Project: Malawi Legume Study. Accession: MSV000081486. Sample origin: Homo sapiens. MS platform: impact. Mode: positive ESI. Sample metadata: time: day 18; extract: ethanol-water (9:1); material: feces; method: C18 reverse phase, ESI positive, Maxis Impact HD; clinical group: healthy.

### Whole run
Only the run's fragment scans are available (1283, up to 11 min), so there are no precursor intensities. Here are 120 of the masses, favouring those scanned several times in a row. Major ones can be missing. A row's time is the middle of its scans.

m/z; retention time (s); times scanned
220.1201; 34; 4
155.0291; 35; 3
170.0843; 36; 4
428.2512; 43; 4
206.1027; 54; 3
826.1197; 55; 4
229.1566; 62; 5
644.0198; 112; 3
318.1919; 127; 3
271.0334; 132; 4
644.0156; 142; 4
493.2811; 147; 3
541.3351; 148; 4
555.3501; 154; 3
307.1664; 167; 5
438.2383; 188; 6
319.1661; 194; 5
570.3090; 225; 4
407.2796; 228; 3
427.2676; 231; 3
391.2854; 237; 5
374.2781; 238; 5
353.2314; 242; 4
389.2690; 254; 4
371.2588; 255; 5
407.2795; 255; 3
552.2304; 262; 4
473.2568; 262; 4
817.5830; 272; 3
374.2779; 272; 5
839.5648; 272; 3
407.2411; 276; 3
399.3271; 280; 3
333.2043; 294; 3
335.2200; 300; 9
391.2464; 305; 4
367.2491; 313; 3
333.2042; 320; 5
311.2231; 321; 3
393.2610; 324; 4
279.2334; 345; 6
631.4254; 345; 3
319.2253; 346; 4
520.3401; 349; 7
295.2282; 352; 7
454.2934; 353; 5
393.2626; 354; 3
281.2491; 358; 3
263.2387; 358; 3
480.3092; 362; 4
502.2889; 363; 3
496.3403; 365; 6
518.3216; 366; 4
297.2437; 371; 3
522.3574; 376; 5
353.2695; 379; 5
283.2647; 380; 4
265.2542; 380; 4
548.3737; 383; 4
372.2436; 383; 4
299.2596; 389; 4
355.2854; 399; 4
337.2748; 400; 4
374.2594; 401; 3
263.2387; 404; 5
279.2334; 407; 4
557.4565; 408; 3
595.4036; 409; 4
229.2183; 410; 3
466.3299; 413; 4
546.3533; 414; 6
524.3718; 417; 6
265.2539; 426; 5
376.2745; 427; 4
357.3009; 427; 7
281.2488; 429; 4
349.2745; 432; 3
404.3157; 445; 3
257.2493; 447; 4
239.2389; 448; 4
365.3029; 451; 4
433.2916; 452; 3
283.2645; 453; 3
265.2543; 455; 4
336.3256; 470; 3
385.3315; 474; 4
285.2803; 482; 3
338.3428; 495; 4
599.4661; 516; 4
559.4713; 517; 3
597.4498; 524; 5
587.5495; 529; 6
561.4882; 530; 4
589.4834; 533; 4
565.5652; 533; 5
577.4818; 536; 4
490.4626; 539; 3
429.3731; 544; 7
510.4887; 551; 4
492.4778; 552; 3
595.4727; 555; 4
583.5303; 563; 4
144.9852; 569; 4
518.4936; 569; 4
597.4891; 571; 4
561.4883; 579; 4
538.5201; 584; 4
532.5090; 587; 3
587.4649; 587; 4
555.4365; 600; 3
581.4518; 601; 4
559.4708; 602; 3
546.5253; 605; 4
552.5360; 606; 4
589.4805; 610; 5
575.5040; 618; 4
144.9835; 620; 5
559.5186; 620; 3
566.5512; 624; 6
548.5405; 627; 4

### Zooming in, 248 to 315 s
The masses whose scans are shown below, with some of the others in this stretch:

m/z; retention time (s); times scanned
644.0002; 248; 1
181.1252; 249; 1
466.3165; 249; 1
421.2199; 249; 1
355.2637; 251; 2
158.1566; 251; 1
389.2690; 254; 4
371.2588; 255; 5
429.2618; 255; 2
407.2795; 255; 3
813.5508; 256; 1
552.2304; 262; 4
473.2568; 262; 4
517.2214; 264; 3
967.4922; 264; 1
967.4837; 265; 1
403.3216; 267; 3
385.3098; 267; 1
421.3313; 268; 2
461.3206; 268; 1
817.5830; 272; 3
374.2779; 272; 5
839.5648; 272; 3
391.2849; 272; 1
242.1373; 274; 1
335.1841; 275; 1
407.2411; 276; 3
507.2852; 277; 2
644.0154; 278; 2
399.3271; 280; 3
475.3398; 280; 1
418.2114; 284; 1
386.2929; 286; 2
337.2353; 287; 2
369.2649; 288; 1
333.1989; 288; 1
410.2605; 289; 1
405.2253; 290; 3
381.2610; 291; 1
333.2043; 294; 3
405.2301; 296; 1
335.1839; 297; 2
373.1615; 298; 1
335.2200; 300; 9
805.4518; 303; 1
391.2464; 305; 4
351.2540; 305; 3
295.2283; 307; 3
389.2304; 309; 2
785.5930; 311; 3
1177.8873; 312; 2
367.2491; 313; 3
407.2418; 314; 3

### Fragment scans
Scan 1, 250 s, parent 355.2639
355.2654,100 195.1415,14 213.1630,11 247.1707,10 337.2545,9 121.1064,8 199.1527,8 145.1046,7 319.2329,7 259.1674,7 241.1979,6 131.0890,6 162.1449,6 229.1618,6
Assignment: Mass differences fit H2O to 337.2545. Assigned ions: 337.2545 C24H33O+, 259.1674 C17H23O2+, 247.1707 C16H23O2+, 213.1630 C16H21+. Tentative composition C24H35O2+. May be an in-source fragment.

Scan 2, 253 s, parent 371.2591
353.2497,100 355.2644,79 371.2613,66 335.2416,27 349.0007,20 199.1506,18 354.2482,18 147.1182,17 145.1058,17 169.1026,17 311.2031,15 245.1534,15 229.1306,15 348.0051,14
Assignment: Mass differences fit H2O to 353.2497. Fragments: 353.2497 C24H33O2+, 311.2031 C21H27O2+, 169.1026 C13H13+, 147.1182 C11H15+. Tentative composition C24H35O3+. May be an in-source fragment.

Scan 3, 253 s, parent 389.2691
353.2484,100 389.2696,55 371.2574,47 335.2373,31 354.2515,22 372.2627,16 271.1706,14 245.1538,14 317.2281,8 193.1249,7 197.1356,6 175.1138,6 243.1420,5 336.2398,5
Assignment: Peaks explained: 371.2574 C24H35O3+, 353.2484 C24H33O2+, 335.2373 C24H31O+. Ion formula C24H37O4+; adduct and structure open. Likely class: Steroids and steroid derivatives.

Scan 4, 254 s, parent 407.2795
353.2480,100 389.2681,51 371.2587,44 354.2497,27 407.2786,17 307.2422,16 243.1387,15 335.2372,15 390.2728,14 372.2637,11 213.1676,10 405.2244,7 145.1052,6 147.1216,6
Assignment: Neutral losses: H2O (water) to 389.2681. Tentative: 3-alpha-7-beta-12-keto (C24H38O5, [M+H]+), CC(CCC(=O)O)C1CCC2C3C(O)CC4CC(O)CCC4(C)C3CC(=O)C12C, or a close isomer.

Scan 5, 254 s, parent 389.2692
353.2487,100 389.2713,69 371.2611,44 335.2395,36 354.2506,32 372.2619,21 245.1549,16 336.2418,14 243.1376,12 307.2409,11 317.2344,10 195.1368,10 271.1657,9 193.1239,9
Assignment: Elutes with scan 4, and the two masses fit one molecule, C24H38O5, as [M+H]+ there and [M+H-H2O]+ here. That would make the ion C24H37O4+.

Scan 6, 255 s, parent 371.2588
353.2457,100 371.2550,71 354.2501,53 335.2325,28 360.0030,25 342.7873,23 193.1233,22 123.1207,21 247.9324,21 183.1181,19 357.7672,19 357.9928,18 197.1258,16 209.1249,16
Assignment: Appears at about the same time as scan 4, and the two masses fit one molecule, C24H38O5, as [M+H]+ there and [M+H-2H2O]+ here. So this ion is probably C24H35O3+.

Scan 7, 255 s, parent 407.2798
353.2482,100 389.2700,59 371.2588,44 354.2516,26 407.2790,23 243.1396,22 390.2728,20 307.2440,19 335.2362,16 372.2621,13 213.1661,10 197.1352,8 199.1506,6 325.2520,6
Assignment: Mass differences fit H2O to 389.2700, 2 H2O to 371.2588, 3 H2O to 353.2482. Ion formula C24H39O5+; adduct and structure open. A better scan would help confirm this.

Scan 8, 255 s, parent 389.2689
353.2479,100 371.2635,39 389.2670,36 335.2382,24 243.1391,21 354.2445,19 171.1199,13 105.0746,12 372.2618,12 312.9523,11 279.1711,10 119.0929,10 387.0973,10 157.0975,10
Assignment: Comes out with scan 4, and together they fit one molecule, C24H38O5, as [M+H]+ there and [M+H-H2O]+ here. The ion is then C24H37O4+.
Possible structures for C24H36O4 [M+H]+ (probability):
3,12-Diketocholanic acid, CC(CCC(=O)O)C1CCC2C3CCC4CC(=O)CCC4(C)C3CC(=O)C12C, p=0.10
other, p=0.90

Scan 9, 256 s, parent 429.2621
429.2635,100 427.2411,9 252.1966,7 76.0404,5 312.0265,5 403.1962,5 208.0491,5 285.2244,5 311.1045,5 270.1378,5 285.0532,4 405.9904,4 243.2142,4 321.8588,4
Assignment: Elutes with scan 4, and the two masses fit one molecule, C24H38O5, as [M+H]+ there and [M+Na]+ here. The ion is then C24H38NaO5+.

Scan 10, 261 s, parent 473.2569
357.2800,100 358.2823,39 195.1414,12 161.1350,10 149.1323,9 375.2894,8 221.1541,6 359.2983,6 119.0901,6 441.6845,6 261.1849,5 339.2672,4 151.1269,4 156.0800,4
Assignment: Ion C24H41O7S+, likely [M+H]+ of C24H40O7S; structure open. Likely class: Steroids and steroid derivatives.

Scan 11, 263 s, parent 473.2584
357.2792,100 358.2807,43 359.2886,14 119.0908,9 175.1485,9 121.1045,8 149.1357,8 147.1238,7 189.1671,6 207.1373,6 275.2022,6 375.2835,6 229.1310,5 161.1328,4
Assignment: Ion C24H41O7S+, likely [M+H]+ of C24H40O7S; structure open. A better scan would help confirm this.

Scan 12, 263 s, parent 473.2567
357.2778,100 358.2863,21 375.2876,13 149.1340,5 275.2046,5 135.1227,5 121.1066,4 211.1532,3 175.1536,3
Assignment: Ion formula C24H41O7S+; adduct and structure open. A better scan would help confirm this. Some main peaks are unassigned, so the spectrum may be mixed.

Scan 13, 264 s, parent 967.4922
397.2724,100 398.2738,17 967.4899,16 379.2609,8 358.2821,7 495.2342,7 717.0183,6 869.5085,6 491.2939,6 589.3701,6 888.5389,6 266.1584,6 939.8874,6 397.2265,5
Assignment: Tentative composition C48H80NaO14S2+.

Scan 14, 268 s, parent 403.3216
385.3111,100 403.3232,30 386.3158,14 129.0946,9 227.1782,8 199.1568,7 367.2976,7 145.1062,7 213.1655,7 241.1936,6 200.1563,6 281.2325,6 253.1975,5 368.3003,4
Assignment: Mass differences fit H2O to 385.3111. Fragments: 385.3111 C26H41O2+, 367.2976 C26H39O+, 227.1782 C17H23+. Tentatively CC(CCC(O)CCO)C1CCC2C3C(O)CC4CC(O)CCC4(C)C3CC(O)C12C or a related isomer (C26H46O5, [M+H-2H2O]+).

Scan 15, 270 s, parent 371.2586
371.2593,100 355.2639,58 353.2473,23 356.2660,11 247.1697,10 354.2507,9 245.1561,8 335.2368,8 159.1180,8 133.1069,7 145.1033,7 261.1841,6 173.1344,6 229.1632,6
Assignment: This mass peaks at the same time as that of scan 4, and together they fit one molecule, C24H38O5, as [M+H]+ there and [M+H-2H2O]+ here. That would make the ion C24H35O3+.

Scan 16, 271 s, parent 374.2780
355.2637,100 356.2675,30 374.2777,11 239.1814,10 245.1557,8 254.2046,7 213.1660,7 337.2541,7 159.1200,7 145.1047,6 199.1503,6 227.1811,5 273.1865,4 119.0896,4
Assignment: Tentative formulas, best first: C22H36N3O2+, score 0.62. Top candidate: [M+H]+ of C22H35N3O2. Under C22H36N3O2+: assigned product ions: 273.1865 C18H25O2+, 245.1557 C16H21O2+, 239.1814 C18H23+, 227.1811 C17H23+. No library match.

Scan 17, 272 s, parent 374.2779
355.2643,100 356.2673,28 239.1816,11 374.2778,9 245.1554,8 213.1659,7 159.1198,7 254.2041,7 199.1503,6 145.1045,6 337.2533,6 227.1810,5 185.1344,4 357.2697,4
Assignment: Tentative formulas, best first: C22H36N3O2+, score 0.26. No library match.

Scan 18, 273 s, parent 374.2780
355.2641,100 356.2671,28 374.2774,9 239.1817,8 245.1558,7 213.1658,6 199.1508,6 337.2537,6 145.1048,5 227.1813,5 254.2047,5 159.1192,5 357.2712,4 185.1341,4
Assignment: Tentative formulas, best first: C22H36N3O2+, score 0.67. Top candidate: [M+H]+ of C22H35N3O2. Under C22H36N3O2+: peaks explained: 245.1558 C16H21O2+, 239.1817 C18H23+, 213.1658 C16H21+. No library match.

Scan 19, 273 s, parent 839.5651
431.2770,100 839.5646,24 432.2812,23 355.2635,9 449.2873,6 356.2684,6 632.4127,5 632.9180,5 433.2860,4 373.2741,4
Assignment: Ion formula C48H80NaO10+; adduct and structure open.

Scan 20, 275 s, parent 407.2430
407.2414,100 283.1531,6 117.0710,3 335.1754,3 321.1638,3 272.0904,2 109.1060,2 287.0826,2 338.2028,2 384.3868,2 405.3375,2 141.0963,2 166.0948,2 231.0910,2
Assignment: No formula scored well. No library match.

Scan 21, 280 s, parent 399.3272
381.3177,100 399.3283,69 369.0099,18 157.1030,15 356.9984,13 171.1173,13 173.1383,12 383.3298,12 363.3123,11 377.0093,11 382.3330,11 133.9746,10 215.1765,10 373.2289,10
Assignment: Mass differences fit H2O to 381.3177. Ion formula C27H43O2+; adduct and structure open.

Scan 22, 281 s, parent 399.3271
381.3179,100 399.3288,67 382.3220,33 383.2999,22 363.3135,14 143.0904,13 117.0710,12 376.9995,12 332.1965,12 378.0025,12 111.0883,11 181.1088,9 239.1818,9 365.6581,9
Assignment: Mass differences fit H2O to 381.3179. Fragment formulas: 381.3179 C27H41O+, 117.0710 C9H9+. Tentative composition C27H43O2+.

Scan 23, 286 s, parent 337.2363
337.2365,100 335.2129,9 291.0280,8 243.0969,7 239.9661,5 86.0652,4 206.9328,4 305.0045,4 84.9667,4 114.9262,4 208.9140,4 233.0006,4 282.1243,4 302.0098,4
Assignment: Tentative composition C20H33O4+. A better scan would help confirm this.

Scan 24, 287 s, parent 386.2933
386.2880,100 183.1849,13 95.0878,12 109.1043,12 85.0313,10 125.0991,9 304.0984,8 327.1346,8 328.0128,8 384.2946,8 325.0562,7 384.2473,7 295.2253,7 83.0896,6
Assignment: Tentative composition C21H40NO5+. A better scan would help confirm this.

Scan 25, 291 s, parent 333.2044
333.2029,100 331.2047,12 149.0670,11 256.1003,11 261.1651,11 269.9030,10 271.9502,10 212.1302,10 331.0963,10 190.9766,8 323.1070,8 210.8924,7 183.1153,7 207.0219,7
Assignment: Tentative composition C20H29O4+. A better scan would help confirm this.

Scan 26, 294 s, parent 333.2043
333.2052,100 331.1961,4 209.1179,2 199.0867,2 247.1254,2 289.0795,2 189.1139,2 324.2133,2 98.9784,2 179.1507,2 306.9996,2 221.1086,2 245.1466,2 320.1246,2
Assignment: Tentative composition C20H29O4+. A better scan would help confirm this.

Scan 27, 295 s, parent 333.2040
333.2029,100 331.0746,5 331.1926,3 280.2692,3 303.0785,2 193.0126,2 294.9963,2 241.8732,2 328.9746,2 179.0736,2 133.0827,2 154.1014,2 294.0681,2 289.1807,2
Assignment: Tentative composition C20H29O4+. A better scan would help confirm this.

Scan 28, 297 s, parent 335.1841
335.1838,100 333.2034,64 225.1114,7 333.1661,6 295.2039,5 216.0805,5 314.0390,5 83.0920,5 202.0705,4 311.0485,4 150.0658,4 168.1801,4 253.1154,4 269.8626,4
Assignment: Tentative composition C17H28NaO5+. This ion alone may not settle the call.

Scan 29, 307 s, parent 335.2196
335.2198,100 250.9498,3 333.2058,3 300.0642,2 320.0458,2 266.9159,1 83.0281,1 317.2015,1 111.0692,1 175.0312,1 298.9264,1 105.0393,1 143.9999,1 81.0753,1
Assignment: Tentative composition C18H32NaO4+. A better scan would help confirm this.

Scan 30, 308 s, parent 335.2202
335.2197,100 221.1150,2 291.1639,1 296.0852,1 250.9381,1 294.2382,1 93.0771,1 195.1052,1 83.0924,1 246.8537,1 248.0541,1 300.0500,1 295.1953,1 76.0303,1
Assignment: Tentative composition C18H32NaO4+. A better scan would help confirm this.

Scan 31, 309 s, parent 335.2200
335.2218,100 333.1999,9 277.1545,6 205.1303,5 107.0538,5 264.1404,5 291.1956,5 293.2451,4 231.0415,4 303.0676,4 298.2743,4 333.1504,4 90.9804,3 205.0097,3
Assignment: Tentative composition C18H32NaO4+. A better scan would help confirm this.

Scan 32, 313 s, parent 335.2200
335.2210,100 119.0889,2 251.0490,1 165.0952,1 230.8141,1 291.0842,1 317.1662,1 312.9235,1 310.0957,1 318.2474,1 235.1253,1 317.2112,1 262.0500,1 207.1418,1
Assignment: Tentative composition C18H32NaO4+. A better scan would help confirm this.

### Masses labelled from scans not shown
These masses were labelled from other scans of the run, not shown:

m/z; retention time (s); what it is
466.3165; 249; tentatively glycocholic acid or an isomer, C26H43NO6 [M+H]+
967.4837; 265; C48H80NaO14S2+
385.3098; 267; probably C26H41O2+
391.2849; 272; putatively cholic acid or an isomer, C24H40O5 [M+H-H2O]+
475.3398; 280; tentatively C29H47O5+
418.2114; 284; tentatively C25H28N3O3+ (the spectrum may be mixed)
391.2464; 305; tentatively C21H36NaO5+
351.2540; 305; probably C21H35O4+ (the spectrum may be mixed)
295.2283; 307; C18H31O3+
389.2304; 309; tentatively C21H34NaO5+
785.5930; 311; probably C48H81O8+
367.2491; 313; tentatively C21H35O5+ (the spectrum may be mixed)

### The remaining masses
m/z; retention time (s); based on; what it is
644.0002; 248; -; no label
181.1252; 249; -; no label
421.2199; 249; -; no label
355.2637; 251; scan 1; tentatively C24H35O2+
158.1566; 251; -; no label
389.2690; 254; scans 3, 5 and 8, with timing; probably [M+H-H2O]+ of the molecule that gives 407.2795 (tentatively 3-alpha-7-beta-12-keto or an isomer)
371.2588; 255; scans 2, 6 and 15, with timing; probably [M+H-2H2O]+ of the molecule that gives 407.2795 (tentatively 3-alpha-7-beta-12-keto or an isomer)
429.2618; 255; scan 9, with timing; probably [M+Na]+ of the molecule that gives 407.2795 (tentatively 3-alpha-7-beta-12-keto or an isomer)
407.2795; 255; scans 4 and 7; tentatively 3-alpha-7-beta-12-keto or an isomer, C24H38O5 [M+H]+
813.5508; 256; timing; probably [2M+H]+ of the molecule that gives 407.2795 (tentatively 3-alpha-7-beta-12-keto or an isomer)
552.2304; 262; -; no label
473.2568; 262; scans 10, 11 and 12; probably C24H40O7S [M+H]+
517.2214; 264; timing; probably [M+2Na-H]+ of the molecule that gives 473.2568 (C24H40O7S)
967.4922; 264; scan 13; tentatively C48H80NaO14S2+
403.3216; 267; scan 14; tentatively CC(CCC(O)CCO)C1CCC2C3C(O)CC4CC(O)CCC4(C)C3CC(O)C12C or an isomer, C26H46O5 [M+H-2H2O]+
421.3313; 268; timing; probably [M+H-H2O]+ of the molecule that gives 403.3216 (C26H46O5)
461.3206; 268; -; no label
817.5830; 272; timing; probably [2M+H]+ of the molecule that gives 391.2849 (putatively cholic acid or an isomer)
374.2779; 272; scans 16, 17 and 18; no label
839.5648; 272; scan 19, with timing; probably [2M+Na]+ of the molecule that gives 391.2849 (putatively cholic acid or an isomer)
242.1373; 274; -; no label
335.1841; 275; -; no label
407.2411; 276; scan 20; no label
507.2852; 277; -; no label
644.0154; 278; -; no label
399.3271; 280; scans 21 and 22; probably C27H43O2+
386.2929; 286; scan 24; tentatively C21H40NO5+
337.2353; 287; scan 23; tentatively C20H33O4+
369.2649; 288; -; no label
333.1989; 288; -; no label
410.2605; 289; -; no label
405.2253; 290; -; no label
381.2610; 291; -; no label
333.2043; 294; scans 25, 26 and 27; tentatively C20H29O4+
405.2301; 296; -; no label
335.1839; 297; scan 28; tentatively C17H28NaO5+
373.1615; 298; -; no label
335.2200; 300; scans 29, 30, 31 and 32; tentatively C18H32NaO4+
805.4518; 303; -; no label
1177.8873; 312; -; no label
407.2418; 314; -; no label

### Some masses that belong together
- At 255 s, 5 masses probably come from one molecule, tentatively 3-alpha-7-beta-12-keto or an isomer (C24H38O5): 407.2795 [M+H]+, 429.2618 [M+Na]+, 389.2690 [M+H-H2O]+, 371.2588 [M+H-2H2O]+ and 813.5508 [2M+H]+.
- At 262 s, 2 masses probably come from one molecule, C24H40O7S: 473.2568 [M+H]+ and 517.2214 [M+2Na-H]+.
- At 267 s, 2 masses probably come from one molecule, tentatively CC(CCC(O)CCO)C1CCC2C3C(O)CC4CC(O)CCC4(C)C3CC(O)C12C or an isomer (C26H46O5): 403.3216 [M+H-2H2O]+ and 421.3313 [M+H-H2O]+.
- At 272 s, 3 masses probably come from one molecule, putatively cholic acid or an isomer (C24H40O5): 391.2849 [M+H-H2O]+, 817.5830 [2M+H]+ and 839.5648 [2M+Na]+.